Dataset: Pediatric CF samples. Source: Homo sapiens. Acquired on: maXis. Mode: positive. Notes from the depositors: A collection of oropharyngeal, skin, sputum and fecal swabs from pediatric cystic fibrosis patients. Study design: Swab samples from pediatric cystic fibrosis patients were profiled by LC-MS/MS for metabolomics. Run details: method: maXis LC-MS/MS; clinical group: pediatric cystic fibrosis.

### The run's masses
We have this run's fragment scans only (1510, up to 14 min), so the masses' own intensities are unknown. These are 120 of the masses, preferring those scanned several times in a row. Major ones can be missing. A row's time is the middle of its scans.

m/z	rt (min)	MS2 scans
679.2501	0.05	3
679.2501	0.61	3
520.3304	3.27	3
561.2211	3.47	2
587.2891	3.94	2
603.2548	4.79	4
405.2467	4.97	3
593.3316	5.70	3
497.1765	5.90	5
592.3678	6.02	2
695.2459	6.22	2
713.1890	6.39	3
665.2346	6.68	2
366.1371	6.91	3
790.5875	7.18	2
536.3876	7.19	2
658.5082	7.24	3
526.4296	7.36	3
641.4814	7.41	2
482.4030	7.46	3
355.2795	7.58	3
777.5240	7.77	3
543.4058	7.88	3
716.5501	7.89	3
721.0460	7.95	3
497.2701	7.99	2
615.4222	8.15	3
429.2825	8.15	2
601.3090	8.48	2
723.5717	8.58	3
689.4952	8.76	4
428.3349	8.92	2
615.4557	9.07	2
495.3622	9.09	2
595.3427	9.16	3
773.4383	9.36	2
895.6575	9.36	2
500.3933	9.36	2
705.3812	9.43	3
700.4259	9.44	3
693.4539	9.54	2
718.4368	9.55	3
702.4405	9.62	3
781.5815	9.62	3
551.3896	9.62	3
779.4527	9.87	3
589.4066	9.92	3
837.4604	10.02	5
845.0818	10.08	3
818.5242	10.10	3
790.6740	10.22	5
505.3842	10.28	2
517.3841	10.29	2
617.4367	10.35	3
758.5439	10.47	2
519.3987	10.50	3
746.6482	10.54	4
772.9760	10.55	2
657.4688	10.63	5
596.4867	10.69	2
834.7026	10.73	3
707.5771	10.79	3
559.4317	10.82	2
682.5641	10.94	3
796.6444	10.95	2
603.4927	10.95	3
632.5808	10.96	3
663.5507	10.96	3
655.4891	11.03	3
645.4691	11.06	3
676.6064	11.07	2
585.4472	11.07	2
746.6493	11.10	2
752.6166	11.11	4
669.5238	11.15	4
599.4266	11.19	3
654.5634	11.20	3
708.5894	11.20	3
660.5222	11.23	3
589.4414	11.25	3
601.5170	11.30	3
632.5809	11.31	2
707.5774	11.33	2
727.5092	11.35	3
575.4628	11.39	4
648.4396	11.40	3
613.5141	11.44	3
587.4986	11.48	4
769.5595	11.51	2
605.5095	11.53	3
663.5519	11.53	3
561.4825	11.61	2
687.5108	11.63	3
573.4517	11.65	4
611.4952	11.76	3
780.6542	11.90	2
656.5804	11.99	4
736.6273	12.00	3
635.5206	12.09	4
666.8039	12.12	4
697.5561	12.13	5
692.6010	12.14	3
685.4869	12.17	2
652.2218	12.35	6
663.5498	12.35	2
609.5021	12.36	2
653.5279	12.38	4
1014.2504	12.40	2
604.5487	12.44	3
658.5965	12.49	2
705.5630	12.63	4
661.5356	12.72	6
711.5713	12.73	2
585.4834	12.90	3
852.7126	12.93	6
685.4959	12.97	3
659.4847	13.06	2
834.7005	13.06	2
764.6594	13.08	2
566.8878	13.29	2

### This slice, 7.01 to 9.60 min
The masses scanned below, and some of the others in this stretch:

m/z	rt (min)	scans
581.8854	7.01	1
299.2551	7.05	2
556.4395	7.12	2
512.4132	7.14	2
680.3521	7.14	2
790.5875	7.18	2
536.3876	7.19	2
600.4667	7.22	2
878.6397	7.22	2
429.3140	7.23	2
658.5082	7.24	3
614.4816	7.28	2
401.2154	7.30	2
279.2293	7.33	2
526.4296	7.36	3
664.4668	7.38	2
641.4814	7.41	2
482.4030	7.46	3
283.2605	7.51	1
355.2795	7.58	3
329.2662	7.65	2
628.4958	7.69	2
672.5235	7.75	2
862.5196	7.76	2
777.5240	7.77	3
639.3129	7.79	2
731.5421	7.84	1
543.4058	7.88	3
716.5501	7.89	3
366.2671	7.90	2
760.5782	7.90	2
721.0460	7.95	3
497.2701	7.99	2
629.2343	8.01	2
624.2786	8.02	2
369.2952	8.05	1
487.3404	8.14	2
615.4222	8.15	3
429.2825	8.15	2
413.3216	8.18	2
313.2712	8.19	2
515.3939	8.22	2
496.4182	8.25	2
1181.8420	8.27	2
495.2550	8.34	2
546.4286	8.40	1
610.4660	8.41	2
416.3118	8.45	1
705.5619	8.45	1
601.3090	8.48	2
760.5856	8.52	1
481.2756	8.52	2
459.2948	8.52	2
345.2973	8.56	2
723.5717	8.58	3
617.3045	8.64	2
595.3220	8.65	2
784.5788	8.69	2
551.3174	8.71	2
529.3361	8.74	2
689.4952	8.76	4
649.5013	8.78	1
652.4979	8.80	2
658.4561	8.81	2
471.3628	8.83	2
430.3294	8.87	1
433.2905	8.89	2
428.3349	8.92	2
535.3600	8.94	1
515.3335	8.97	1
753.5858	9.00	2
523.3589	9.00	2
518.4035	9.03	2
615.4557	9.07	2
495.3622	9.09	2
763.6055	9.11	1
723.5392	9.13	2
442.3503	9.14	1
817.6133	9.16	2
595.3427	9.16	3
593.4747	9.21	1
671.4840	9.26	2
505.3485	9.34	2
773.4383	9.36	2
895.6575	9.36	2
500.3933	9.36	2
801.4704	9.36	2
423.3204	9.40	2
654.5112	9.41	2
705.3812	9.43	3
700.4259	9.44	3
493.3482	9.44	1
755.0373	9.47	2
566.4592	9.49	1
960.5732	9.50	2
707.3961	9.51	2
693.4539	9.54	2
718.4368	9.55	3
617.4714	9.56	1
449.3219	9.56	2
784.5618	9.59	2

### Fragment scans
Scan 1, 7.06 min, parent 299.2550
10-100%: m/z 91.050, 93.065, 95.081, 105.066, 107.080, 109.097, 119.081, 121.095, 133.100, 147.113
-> No formula scored well. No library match.

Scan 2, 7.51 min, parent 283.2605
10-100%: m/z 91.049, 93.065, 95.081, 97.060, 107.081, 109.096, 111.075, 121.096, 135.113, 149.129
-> Tentative composition C18H35O2+. A better scan would help confirm this. Some main peaks are unassigned, so the spectrum may be mixed.

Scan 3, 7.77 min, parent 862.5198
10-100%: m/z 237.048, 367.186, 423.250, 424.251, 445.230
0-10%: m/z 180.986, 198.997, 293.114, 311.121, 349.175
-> Tentative composition C40H82NO14P2+. Another ion of the same compound would help confirm this. (p = 0.70).
Peak formulas, by exact mass:
367.186: C16H32O7P+
349.175: C16H30O6P+
293.114: C12H22O6P+

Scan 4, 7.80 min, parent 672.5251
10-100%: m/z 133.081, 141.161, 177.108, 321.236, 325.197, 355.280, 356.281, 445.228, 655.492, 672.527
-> Tentative composition C34H74NO11+. A better scan would help confirm this. Some main peaks are unassigned, so the spectrum may be mixed.

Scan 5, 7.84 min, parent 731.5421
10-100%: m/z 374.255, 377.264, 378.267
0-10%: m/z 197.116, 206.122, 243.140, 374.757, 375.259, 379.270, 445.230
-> Composition C42H76NaO8+; not identified further. (p = 0.99).
Peak formulas, by exact mass:
377.264: C21H38NaO4+

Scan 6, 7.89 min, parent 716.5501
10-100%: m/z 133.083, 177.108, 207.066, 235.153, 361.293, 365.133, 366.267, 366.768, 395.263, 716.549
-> Tentative composition C36H78NO12+. A better scan would help confirm this.

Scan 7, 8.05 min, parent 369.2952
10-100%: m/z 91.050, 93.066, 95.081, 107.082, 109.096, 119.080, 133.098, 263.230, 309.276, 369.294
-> Small ions: 119.080 C4H11N2O2+, 107.082 C3H11N2O2+. No formula scored well. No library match.

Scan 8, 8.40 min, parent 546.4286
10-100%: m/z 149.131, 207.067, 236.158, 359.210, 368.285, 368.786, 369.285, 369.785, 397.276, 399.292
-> No formula scored well. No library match.

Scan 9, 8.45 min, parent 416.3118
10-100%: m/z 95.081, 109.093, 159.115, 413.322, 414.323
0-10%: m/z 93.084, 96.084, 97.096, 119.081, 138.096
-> Composition C24H43NNaO3+; not identified further. Another ion of the same compound would help confirm this. Some main peaks are unassigned, so the spectrum may be mixed.

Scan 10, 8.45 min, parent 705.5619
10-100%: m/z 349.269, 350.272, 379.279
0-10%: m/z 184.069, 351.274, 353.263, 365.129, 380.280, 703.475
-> Tentative formulas, best first: C38H77N2O9+, score 0.13. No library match.

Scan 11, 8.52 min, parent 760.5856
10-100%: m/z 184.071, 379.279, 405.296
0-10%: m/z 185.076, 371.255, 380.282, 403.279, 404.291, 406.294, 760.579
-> Tentative composition C42H83NO8P+. A better scan would help confirm this.

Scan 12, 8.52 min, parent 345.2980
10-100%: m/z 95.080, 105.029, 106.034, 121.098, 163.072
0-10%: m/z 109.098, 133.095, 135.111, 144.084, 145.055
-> No formula scored well. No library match.

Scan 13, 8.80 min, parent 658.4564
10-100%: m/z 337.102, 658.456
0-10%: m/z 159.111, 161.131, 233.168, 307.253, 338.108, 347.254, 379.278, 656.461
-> Small ions: 161.131 C12H17+. No formula scored well. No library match.

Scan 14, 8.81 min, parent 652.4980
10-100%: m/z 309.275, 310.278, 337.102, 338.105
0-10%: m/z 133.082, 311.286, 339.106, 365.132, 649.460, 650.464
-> Tentative composition C34H70NO10+. A better scan would help confirm this.

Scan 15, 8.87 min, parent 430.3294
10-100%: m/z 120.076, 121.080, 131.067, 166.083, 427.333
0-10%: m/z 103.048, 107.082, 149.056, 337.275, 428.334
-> Composition C27H44NO3+; not identified further. Some main peaks are unassigned, so the spectrum may be mixed.

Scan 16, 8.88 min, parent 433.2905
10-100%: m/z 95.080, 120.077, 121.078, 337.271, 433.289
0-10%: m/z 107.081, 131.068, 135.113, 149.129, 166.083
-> Tentative composition C24H42NaO5+.
Peak formulas, by exact mass:
433.289: C24H42NaO5+ precursor
337.271: C19H38NaO3+ loss of C5H4O2

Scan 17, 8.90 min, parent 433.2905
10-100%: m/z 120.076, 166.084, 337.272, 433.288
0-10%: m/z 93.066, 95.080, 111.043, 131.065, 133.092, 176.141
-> No formula scored well. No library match.

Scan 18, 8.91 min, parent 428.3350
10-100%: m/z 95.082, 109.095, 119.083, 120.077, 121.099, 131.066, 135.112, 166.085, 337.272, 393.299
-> Tentative composition C24H46NO5+. Some main peaks are unassigned, so the spectrum may be mixed.

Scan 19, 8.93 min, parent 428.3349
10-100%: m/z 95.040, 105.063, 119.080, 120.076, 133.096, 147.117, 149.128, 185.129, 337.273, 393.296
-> Tentative composition C24H46NO5+. A better scan would help confirm this. Some main peaks are unassigned, so the spectrum may be mixed.

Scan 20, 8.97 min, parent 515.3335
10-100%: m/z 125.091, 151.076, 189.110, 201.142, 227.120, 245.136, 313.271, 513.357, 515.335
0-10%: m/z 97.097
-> Small ions: 151.076 C9H11O2+. No formula scored well. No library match.

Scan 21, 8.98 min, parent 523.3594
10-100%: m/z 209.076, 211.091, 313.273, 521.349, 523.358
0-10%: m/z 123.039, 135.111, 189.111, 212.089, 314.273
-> Tentative composition C28H52NaO7+. A better scan would help confirm this.

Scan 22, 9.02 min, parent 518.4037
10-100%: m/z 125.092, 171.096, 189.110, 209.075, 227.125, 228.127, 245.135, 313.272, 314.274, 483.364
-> Tentative composition C28H56NO7+. A better scan would help confirm this. Some main peaks are unassigned, so the spectrum may be mixed.

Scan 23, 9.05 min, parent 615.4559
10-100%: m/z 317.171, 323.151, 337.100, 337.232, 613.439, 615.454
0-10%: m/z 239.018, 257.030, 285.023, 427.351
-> No formula scored well. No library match.

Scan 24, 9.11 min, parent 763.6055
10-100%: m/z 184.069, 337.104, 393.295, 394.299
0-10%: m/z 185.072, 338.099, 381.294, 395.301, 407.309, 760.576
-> Composition C44H84NaO8+; not identified further. (p = 0.99). Likely class: Fatty Acyls.
Peak formulas, by exact mass:
393.295: C22H42NaO4+

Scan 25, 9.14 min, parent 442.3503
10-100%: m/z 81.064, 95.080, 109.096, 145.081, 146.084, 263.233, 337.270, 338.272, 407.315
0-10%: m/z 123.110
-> Tentative composition C25H48NO5+. Some main peaks are unassigned, so the spectrum may be mixed.

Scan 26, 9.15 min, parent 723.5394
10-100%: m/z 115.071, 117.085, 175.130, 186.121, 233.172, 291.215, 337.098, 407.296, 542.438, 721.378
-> Tentative composition C42H75O9+. Another ion of the same compound would help confirm this. Some main peaks are unassigned, so the spectrum may be mixed.

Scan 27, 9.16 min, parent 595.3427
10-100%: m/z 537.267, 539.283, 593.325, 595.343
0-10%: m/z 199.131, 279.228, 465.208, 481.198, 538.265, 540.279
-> Tentative composition C30H52NaO10+.

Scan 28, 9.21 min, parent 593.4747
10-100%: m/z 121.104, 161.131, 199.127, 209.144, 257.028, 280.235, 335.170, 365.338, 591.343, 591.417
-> Tentative composition C36H65O6+. Some main peaks are unassigned, so the spectrum may be mixed.

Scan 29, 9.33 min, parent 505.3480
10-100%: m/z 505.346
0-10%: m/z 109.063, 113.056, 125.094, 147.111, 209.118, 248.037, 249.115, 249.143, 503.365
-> Tentative composition C28H50NaO6+. A better scan would help confirm this.

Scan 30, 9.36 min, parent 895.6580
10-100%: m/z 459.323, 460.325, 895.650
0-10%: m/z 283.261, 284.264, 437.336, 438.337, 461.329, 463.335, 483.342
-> Tentative composition C60H88NaO4+. (p = 0.53).
Peak formulas, by exact mass:
895.650: C60H88NaO4+ precursor
483.342: C29H48NaO4+

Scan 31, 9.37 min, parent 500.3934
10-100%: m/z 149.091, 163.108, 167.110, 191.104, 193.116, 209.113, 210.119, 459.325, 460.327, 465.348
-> Tentative composition C28H54NO6+. Some main peaks are unassigned, so the spectrum may be mixed.

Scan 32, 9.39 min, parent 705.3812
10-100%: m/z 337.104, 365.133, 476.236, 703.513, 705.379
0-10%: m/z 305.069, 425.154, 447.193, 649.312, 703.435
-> Tentative composition C36H58NaO12+. A better scan would help confirm this.

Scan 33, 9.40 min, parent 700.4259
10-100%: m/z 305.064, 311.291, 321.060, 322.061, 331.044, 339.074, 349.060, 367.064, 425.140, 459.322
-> Tentative composition C36H62NO12+. A better scan would help confirm this. (p = 0.73).
Peak formulas, by exact mass:
367.064: C16H15O10+
339.074: C18H13NO6+•
331.044: C16H11O8+
321.060: C15H13O8+
305.064: C15H13O7+

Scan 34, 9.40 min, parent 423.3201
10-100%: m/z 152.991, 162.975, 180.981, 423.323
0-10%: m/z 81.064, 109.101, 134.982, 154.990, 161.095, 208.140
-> Small ions: 109.101 C8H13+. No formula scored well. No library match.

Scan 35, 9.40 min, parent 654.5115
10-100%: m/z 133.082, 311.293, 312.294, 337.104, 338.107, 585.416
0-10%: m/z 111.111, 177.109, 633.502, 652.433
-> Tentative composition C34H72NO10+. A better scan would help confirm this.

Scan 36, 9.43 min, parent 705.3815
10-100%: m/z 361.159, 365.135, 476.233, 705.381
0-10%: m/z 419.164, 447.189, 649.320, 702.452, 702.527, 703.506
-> Tentative composition C36H58NaO12+. A better scan would help confirm this. (p = 0.81).
Peak formulas, by exact mass:
705.381: C36H58NaO12+ precursor
649.320: C32H50NaO12+ loss of C4H8
361.159: C27H21O+

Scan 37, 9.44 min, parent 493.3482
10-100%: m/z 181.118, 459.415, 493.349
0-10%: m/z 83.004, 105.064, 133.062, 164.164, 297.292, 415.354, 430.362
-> Tentative composition C27H50NaO6+.

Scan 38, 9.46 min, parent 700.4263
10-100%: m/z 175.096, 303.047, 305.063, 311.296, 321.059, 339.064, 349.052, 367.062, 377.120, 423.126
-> Tentative composition C36H62NO12+. A better scan would help confirm this.

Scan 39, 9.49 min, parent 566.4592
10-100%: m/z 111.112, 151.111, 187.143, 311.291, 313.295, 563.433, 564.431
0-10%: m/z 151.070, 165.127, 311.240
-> Small ions: 165.127 C11H17O+. No formula scored well. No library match.

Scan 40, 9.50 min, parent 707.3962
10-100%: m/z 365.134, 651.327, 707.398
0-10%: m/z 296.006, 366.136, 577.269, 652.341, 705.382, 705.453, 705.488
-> Tentative composition C36H60NaO12+.

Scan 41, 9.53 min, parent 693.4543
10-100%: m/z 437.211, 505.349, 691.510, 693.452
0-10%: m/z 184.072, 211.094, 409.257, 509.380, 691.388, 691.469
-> Tentative composition C37H66NaO10+. A better scan would help confirm this.

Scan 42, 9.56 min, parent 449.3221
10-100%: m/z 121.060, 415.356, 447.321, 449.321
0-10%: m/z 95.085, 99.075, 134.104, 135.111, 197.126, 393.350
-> Tentative composition C25H46NaO5+. Another ion of the same compound would help confirm this.

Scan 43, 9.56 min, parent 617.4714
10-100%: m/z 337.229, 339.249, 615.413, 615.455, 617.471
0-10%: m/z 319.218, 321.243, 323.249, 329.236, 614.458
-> No formula scored well. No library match.

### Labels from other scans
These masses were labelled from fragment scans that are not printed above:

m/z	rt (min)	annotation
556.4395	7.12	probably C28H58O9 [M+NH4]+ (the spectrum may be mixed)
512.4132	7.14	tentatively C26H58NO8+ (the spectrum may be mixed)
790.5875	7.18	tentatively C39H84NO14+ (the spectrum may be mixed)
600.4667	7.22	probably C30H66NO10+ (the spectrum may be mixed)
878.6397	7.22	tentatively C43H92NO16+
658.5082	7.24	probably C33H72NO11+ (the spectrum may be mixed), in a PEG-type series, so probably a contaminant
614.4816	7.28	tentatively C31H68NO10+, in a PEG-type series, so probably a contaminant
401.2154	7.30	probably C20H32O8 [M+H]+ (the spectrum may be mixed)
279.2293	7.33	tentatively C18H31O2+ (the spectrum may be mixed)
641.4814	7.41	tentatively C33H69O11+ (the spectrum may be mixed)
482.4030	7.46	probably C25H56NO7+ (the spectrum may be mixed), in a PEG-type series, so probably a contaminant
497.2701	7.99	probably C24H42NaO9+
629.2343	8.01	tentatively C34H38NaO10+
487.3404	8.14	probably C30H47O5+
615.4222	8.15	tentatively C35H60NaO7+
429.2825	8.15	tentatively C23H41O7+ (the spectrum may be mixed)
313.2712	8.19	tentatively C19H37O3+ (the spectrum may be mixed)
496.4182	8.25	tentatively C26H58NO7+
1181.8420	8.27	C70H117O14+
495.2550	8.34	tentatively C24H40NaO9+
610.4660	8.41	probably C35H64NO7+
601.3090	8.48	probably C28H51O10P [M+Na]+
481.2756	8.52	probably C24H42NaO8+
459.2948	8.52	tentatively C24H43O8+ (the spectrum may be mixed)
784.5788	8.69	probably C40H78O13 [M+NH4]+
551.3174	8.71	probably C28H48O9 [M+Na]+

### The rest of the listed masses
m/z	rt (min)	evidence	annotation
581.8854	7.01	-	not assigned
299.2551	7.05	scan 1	not assigned
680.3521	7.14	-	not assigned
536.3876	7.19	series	probably an ethoxylated polymer, in a series with steps of C2H4O
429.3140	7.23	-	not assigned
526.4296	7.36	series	probably an ethoxylated polymer, in a series with steps of C2H4O
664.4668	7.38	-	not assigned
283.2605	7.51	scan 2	tentatively C18H35O2+ (the spectrum may be mixed)
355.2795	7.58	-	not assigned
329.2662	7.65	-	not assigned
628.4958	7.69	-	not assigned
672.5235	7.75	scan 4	tentatively C34H74NO11+ (the spectrum may be mixed)
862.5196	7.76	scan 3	tentatively C40H82NO14P2+
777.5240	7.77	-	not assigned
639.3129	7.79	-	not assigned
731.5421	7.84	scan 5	C42H76NaO8+
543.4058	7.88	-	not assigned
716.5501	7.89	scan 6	tentatively C36H78NO12+
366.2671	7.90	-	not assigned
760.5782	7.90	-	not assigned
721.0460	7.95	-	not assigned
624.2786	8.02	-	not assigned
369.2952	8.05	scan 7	not assigned
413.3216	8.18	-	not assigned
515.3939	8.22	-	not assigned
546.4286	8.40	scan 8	not assigned
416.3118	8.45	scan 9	probably C24H43NNaO3+ (the spectrum may be mixed)
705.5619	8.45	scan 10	not assigned
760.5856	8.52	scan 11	tentatively C42H83NO8P+
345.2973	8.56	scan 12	not assigned
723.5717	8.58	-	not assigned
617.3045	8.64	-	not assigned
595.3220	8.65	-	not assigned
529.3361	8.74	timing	probably [M+H]+ of the molecule that gives 551.3174 (C28H48O9)
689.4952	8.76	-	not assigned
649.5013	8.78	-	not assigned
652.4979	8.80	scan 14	tentatively C34H70NO10+
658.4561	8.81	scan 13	not assigned
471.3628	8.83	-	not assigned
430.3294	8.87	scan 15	probably C27H44NO3+ (the spectrum may be mixed)
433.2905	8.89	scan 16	tentatively C24H42NaO5+
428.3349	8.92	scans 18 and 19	tentatively C24H46NO5+ (the spectrum may be mixed)
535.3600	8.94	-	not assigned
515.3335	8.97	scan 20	not assigned
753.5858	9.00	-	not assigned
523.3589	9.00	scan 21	tentatively C28H52NaO7+
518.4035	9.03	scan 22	tentatively C28H56NO7+ (the spectrum may be mixed)
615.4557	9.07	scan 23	not assigned
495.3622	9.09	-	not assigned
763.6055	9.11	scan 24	C44H84NaO8+
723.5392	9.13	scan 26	tentatively C42H75O9+ (the spectrum may be mixed)
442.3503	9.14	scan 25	tentatively C25H48NO5+ (the spectrum may be mixed)
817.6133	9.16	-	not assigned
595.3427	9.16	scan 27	tentatively C30H52NaO10+
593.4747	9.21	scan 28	tentatively C36H65O6+ (the spectrum may be mixed)
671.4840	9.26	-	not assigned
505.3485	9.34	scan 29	tentatively C28H50NaO6+
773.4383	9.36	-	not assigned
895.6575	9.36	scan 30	tentatively C60H88NaO4+
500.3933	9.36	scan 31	tentatively C28H54NO6+ (the spectrum may be mixed)
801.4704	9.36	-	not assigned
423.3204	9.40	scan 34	not assigned
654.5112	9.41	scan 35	tentatively C34H72NO10+
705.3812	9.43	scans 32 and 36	tentatively C36H58NaO12+
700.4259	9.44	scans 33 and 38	tentatively C36H62NO12+
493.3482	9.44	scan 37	tentatively C27H50NaO6+
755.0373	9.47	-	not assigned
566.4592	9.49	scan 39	not assigned
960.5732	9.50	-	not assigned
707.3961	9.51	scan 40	tentatively C36H60NaO12+
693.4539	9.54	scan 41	tentatively C37H66NaO10+
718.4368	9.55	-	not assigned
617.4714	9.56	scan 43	not assigned
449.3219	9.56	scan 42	tentatively C25H46NaO5+
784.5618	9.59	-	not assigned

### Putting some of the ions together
- At 8.71 min, 2 masses probably come from one molecule, C28H48O9: 551.3174 [M+Na]+ and 529.3361 [M+H]+.